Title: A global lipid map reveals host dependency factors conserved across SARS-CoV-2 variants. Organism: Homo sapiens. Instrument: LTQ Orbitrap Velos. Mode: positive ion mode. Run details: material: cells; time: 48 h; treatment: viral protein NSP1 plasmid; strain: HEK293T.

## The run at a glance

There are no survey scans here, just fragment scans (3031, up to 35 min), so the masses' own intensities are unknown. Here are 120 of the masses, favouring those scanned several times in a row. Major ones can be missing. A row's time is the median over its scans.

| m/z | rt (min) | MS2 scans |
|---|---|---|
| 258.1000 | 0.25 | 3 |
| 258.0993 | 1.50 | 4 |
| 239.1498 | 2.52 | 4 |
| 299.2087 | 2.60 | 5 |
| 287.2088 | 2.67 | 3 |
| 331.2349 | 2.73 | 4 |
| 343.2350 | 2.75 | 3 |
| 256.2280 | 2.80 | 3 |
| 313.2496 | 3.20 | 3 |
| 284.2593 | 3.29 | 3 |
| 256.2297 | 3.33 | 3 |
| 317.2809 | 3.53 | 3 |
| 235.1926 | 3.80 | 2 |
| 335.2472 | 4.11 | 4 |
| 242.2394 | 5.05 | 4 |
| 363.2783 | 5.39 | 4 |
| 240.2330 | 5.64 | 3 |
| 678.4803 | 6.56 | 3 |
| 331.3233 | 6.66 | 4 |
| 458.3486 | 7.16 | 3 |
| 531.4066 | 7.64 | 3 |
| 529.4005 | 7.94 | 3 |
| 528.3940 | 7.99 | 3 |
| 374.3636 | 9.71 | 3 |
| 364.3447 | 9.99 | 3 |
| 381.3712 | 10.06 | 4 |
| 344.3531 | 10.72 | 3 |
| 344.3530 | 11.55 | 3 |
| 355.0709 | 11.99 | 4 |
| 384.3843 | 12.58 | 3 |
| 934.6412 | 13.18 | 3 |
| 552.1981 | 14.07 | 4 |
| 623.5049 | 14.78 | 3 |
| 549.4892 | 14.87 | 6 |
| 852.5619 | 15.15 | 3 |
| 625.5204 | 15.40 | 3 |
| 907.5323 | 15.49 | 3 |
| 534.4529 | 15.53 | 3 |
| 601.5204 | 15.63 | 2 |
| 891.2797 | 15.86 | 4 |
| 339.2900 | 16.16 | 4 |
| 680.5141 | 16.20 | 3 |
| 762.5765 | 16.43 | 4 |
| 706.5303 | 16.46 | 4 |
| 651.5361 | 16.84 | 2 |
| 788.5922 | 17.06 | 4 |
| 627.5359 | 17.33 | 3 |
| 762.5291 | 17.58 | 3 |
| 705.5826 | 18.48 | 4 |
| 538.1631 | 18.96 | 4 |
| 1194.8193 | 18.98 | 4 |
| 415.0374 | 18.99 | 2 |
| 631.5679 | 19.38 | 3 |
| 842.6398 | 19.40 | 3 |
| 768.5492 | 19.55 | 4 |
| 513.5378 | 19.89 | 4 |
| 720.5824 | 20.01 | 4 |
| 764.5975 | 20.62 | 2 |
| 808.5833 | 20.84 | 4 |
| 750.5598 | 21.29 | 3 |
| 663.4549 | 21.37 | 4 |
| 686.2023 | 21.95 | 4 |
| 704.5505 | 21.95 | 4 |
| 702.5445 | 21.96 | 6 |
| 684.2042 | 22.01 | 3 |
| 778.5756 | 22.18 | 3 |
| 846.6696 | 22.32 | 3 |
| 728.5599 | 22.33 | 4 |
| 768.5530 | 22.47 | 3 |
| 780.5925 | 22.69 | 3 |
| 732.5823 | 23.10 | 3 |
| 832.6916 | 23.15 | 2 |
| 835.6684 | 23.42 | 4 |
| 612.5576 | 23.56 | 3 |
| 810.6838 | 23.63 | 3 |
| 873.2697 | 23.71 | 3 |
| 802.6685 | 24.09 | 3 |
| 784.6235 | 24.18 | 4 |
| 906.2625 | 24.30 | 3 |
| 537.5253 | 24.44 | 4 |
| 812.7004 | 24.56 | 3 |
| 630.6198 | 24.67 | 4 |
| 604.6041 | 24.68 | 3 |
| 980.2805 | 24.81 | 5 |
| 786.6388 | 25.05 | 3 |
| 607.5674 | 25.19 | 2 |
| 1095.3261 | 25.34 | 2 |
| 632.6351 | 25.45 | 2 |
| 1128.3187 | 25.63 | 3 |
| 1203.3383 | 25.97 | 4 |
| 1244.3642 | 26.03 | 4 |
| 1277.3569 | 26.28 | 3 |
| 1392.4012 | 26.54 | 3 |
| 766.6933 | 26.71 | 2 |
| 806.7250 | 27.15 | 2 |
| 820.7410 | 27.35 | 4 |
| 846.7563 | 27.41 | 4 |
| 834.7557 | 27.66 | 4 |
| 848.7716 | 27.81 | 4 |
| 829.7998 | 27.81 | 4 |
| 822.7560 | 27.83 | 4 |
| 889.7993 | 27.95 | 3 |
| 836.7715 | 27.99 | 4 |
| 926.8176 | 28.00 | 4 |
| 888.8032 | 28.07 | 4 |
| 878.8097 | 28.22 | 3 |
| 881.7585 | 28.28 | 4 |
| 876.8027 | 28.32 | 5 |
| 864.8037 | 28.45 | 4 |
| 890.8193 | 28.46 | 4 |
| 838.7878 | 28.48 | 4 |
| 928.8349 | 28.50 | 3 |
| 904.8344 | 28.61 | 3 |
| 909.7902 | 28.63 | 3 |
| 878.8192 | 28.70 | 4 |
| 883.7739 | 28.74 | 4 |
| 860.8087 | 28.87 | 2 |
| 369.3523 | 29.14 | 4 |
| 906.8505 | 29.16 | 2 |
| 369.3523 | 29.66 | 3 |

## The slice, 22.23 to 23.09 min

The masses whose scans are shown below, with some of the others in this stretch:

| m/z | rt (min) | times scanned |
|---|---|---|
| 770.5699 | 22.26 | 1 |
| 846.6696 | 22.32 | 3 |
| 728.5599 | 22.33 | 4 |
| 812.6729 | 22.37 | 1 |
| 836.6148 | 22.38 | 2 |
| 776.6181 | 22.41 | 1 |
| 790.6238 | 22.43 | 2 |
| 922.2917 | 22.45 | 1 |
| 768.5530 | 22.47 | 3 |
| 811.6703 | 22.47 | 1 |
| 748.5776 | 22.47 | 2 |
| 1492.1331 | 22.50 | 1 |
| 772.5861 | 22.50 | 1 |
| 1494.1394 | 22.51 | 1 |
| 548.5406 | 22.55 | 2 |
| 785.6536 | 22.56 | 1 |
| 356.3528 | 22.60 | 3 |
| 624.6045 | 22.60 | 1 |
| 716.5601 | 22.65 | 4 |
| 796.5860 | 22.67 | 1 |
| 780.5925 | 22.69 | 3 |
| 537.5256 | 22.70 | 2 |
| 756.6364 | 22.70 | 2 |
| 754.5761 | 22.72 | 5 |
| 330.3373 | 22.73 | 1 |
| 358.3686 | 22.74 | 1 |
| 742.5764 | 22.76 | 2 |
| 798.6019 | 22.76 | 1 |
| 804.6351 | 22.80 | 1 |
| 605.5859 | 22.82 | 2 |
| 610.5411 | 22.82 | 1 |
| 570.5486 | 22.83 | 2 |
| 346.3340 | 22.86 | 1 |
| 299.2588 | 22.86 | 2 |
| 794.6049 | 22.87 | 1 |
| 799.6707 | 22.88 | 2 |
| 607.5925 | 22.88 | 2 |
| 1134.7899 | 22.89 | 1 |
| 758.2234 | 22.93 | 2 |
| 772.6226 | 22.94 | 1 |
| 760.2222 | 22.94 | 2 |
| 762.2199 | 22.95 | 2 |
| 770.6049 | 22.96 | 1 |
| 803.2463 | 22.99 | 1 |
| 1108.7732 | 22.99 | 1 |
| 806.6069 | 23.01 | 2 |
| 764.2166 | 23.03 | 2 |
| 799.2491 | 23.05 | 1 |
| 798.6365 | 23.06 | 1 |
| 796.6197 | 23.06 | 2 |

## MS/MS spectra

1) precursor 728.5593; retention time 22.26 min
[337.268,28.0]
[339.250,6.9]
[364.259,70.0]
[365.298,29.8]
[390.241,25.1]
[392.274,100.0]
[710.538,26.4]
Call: Best ion formula, uncertain: C41H79NO7P+. A better scan would help confirm this.

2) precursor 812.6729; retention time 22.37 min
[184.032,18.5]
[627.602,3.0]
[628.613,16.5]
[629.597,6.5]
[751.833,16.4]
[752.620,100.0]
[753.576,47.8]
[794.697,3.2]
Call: Probably SM 42:3;O2, C47H91N2O6P, as [M+H]+. The selected precursor is its M+1 isotope peak. Confidence 0.76.

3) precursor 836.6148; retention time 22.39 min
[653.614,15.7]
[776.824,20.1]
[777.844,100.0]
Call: Best ion formula, uncertain: C46H88NNaO8P+. A better scan would help confirm this. Some main peaks are unassigned, so the spectrum may be mixed.

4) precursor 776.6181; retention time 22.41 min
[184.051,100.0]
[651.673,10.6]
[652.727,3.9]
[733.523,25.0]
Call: The ion is C43H87NO8P+. Confidence 0.93. Likely class: Glycerophospholipids. A better scan would help confirm this.

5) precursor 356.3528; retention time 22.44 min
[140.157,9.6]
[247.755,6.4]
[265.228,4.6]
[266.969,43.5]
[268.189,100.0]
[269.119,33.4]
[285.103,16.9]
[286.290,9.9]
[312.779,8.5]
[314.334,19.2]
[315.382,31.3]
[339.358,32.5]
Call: The ion is C22H46NO2+. Some main peaks are unassigned, so the spectrum may be mixed.

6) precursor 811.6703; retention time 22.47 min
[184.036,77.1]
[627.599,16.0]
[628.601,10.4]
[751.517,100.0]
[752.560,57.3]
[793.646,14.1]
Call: Best ion formula, uncertain: C47H92N2O6P+. Some main peaks are unassigned, so the spectrum may be mixed.

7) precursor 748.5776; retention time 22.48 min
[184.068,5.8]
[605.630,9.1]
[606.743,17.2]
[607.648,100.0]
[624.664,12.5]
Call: Best ion formula, uncertain: C41H81NO8P+. The selected precursor is its M+2 isotope peak.

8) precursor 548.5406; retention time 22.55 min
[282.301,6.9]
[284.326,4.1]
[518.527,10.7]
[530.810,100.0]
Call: The ion is C36H70NO2+. A better scan would help confirm this. Some main peaks are unassigned, so the spectrum may be mixed.

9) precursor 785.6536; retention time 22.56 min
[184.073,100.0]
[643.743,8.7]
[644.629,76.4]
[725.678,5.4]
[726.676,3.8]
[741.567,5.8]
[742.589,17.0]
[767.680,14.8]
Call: Best ion formula, uncertain: C45H90N2O6P+. Confidence 0.87. Likely class: Sphingolipids.

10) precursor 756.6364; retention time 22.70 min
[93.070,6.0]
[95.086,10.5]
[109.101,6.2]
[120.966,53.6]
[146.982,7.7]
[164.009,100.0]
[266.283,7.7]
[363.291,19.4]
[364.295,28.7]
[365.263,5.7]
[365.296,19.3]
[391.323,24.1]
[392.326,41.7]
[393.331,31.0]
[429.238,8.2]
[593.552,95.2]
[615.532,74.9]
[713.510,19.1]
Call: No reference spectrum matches. No confident formula. Low-mass fragments fit 109.101 C8H13+, 95.086 C7H11+, 93.070 C7H9+.

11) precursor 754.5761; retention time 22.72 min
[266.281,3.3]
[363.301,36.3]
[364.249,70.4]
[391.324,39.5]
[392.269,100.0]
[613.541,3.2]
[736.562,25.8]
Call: The ion is C43H81NO7P+. Confidence 0.92.

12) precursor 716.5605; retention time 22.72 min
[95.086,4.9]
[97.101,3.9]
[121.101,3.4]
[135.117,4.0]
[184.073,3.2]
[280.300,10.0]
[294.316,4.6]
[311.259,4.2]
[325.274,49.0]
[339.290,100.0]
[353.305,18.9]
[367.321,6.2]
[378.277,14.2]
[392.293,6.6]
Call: C40H79NO7P+; most likely C40H78NO7P as [M+H]+. No structure assigned. Confidence 0.98. Likely class: Glycerophospholipids.

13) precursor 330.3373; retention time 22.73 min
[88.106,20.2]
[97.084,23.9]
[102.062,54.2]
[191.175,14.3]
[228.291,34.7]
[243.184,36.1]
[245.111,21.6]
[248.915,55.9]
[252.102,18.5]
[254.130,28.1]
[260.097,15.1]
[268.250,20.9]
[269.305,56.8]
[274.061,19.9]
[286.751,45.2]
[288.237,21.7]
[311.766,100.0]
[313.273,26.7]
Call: Best ion formula, uncertain: C20H44NO2+. Some main peaks are unassigned, so the spectrum may be mixed.

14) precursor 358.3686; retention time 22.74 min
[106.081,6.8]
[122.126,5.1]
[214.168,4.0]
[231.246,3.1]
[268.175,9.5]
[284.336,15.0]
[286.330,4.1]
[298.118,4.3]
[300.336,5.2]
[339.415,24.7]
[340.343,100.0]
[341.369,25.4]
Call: Best ion formula, uncertain: C22H48NO2+. Some main peaks are unassigned, so the spectrum may be mixed.

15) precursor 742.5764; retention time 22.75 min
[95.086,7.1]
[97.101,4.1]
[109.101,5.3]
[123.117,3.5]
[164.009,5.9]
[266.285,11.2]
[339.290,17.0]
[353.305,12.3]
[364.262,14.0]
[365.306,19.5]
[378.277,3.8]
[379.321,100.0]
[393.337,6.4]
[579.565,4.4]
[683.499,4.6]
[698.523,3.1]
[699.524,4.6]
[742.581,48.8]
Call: C42H81NO7P+; most likely C42H80NO7P as [M+H]+. No structure assigned. Confidence 0.96. Likely class: Glycerophospholipids.

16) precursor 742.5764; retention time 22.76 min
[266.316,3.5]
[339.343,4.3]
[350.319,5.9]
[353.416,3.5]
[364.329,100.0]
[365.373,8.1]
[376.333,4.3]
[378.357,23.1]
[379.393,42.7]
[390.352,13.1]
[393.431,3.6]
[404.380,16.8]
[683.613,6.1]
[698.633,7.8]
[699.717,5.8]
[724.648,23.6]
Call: The ion is C42H81NO7P+. A better scan would help confirm this.

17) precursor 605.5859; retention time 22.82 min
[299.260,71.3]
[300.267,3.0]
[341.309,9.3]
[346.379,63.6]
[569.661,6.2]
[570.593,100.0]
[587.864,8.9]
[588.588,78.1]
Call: Likely inorganic or metal-containing ion. Confidence 0.80.

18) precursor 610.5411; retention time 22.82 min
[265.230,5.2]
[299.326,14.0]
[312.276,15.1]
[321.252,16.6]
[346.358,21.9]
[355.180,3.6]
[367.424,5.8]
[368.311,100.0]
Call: Best ion formula, uncertain: C37H72NO5+. A better scan would help confirm this.

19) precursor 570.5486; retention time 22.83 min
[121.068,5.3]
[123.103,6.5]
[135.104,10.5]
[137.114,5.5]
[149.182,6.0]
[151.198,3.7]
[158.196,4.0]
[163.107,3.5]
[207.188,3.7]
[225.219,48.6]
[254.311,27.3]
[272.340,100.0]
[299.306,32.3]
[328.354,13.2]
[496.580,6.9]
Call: Best ion formula, uncertain: C35H72NO4+. A better scan would help confirm this. Some main peaks are unassigned, so the spectrum may be mixed.

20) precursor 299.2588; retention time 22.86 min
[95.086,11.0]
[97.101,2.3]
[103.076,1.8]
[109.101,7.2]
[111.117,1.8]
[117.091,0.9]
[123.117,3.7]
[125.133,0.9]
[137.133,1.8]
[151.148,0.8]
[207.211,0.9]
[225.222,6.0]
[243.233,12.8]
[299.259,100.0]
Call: The ion is C18H35O3+. Confidence 0.99. Likely class: Glycerolipids.

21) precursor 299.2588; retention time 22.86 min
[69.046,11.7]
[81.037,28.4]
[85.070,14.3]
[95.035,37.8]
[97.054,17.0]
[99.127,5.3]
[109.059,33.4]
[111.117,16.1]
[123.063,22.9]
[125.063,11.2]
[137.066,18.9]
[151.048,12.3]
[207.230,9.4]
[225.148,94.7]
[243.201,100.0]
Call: The ion is C18H35O3+. A better scan would help confirm this. Some main peaks are unassigned, so the spectrum may be mixed.

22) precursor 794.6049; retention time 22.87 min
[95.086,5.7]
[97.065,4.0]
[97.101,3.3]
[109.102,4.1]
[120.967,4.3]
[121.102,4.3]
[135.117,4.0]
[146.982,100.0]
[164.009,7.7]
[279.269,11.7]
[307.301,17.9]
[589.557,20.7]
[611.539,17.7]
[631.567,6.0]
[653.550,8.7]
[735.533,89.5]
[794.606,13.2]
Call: A weak lead: PC O-36:2, C44H86NO7P, [M+Na]+. Confidence 0.64.

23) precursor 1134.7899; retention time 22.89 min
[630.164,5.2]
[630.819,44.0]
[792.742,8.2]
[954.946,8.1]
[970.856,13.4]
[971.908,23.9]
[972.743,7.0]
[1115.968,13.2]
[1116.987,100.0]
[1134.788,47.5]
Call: Best ion formula, uncertain: C60H112NO18+. A better scan would help confirm this.

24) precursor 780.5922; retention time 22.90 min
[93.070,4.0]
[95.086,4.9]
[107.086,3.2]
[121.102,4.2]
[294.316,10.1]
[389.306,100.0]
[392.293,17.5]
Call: The ion is C45H83NO7P+. Confidence 1.00. Likely class: Glycerophospholipids.

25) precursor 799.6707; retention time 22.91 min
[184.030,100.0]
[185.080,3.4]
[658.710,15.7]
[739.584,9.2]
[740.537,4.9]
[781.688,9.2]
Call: Best ion formula, uncertain: C46H92N2O6P+. A better scan would help confirm this.

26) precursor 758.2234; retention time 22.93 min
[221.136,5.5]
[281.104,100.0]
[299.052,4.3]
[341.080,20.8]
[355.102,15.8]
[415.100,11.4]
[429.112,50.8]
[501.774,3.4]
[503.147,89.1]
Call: Likely siloxane background ion. A better scan would help confirm this. Confidence 0.93.

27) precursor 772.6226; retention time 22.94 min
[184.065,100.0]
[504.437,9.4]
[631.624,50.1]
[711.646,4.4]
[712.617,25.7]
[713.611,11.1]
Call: Elutes with scan 22, and together they fit one molecule, C44H86NO7P, as [M+Na]+ there and [M+H]+ here. The ion is then C44H87NO7P+.

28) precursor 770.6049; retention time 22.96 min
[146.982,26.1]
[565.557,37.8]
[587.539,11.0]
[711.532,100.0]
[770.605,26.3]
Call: C42H86NNaO7P+; most likely C42H86NO7P as [M+Na]+. No structure assigned. Confidence 0.87. Likely class: Glycerophospholipids.

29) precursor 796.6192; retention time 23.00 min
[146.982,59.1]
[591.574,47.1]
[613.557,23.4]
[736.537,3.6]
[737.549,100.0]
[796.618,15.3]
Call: Best ion formula, uncertain: C44H88NNaO7P+. Confidence 0.80. Likely class: Glycerophospholipids.

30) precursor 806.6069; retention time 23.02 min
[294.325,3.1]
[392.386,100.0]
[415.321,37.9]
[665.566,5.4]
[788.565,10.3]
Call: Best ion formula, uncertain: C47H85NO7P+.

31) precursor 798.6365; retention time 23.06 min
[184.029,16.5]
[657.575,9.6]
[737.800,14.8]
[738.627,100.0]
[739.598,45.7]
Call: Best ion formula, uncertain: C46H89NO7P+. A better scan would help confirm this.

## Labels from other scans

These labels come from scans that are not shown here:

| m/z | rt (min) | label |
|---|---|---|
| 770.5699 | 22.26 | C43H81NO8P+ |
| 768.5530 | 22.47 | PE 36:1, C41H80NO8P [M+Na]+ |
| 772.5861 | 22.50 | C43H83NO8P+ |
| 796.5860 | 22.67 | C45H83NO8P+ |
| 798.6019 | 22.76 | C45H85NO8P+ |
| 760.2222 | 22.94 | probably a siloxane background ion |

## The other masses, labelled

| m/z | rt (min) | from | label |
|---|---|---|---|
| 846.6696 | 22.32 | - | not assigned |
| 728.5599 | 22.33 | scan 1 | tentatively C41H79NO7P+ |
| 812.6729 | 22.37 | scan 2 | perhaps an isotope peak of C47H92N2O6P+ |
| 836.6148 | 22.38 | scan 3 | tentatively C46H88NNaO8P+ (the spectrum may be mixed) |
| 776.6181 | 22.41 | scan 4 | probably C43H87NO8P+ |
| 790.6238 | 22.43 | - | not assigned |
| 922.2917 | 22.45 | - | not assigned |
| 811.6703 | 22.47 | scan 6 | tentatively C47H92N2O6P+ (the spectrum may be mixed) |
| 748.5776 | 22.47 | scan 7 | perhaps an isotope peak of C41H81NO8P+ |
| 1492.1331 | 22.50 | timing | probably [2M+H]+ of the molecule that gives 768.5530 (PE 36:1) |
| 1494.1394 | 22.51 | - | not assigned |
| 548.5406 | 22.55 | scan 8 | probably C36H70NO2+ (the spectrum may be mixed) |
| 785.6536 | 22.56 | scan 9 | tentatively C45H90N2O6P+ |
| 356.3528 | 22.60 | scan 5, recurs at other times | probably C22H46NO2+ (the spectrum may be mixed) (perhaps background, or a peak's tail) |
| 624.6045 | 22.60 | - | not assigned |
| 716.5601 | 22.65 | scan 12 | probably C40H78NO7P [M+H]+ |
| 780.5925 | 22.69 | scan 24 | C45H83NO7P+ |
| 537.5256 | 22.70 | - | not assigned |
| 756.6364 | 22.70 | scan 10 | not assigned |
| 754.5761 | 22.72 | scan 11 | C43H81NO7P+ |
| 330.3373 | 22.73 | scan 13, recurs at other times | tentatively C20H44NO2+ (the spectrum may be mixed) (perhaps background, or a peak's tail) |
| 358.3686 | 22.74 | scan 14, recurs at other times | tentatively C22H48NO2+ (the spectrum may be mixed) (perhaps background, or a peak's tail) |
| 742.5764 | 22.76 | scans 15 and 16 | probably C42H80NO7P [M+H]+ |
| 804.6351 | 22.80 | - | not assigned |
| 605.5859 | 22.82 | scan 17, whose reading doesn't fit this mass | not assigned |
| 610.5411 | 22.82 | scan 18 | tentatively C37H72NO5+ |
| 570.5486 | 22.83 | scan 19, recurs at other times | tentatively C35H72NO4+ (the spectrum may be mixed) (perhaps background, or a peak's tail) |
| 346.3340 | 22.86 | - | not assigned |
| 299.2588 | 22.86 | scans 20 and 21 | C18H35O3+ |
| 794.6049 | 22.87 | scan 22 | tentatively PC O-36:2, C44H86NO7P [M+Na]+ |
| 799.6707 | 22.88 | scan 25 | tentatively C46H92N2O6P+ |
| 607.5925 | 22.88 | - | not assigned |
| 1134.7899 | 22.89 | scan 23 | tentatively C60H112NO18+ |
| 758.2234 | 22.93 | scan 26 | probably a siloxane background ion |
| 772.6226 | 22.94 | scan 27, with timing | probably [M+H]+ of the molecule that gives 794.6049 (tentatively PC O-36:2) |
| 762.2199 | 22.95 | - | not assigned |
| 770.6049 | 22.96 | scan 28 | probably C42H86NO7P [M+Na]+ |
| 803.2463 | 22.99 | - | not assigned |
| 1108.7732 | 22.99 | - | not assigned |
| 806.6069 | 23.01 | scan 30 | tentatively C47H85NO7P+ |
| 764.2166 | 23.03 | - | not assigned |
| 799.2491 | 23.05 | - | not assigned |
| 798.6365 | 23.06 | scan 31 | tentatively C46H89NO7P+ |
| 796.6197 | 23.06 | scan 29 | tentatively C44H88NNaO7P+ |

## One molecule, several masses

- At 22.47 min, 2 masses probably come from one molecule, PE 36:1 (C41H80NO8P): 768.5530 [M+Na]+ and 1492.1331 [2M+H]+.
- At 22.87 min, 2 masses probably come from one molecule, tentatively PC O-36:2 (C44H86NO7P): 794.6049 [M+Na]+ and 772.6226 [M+H]+.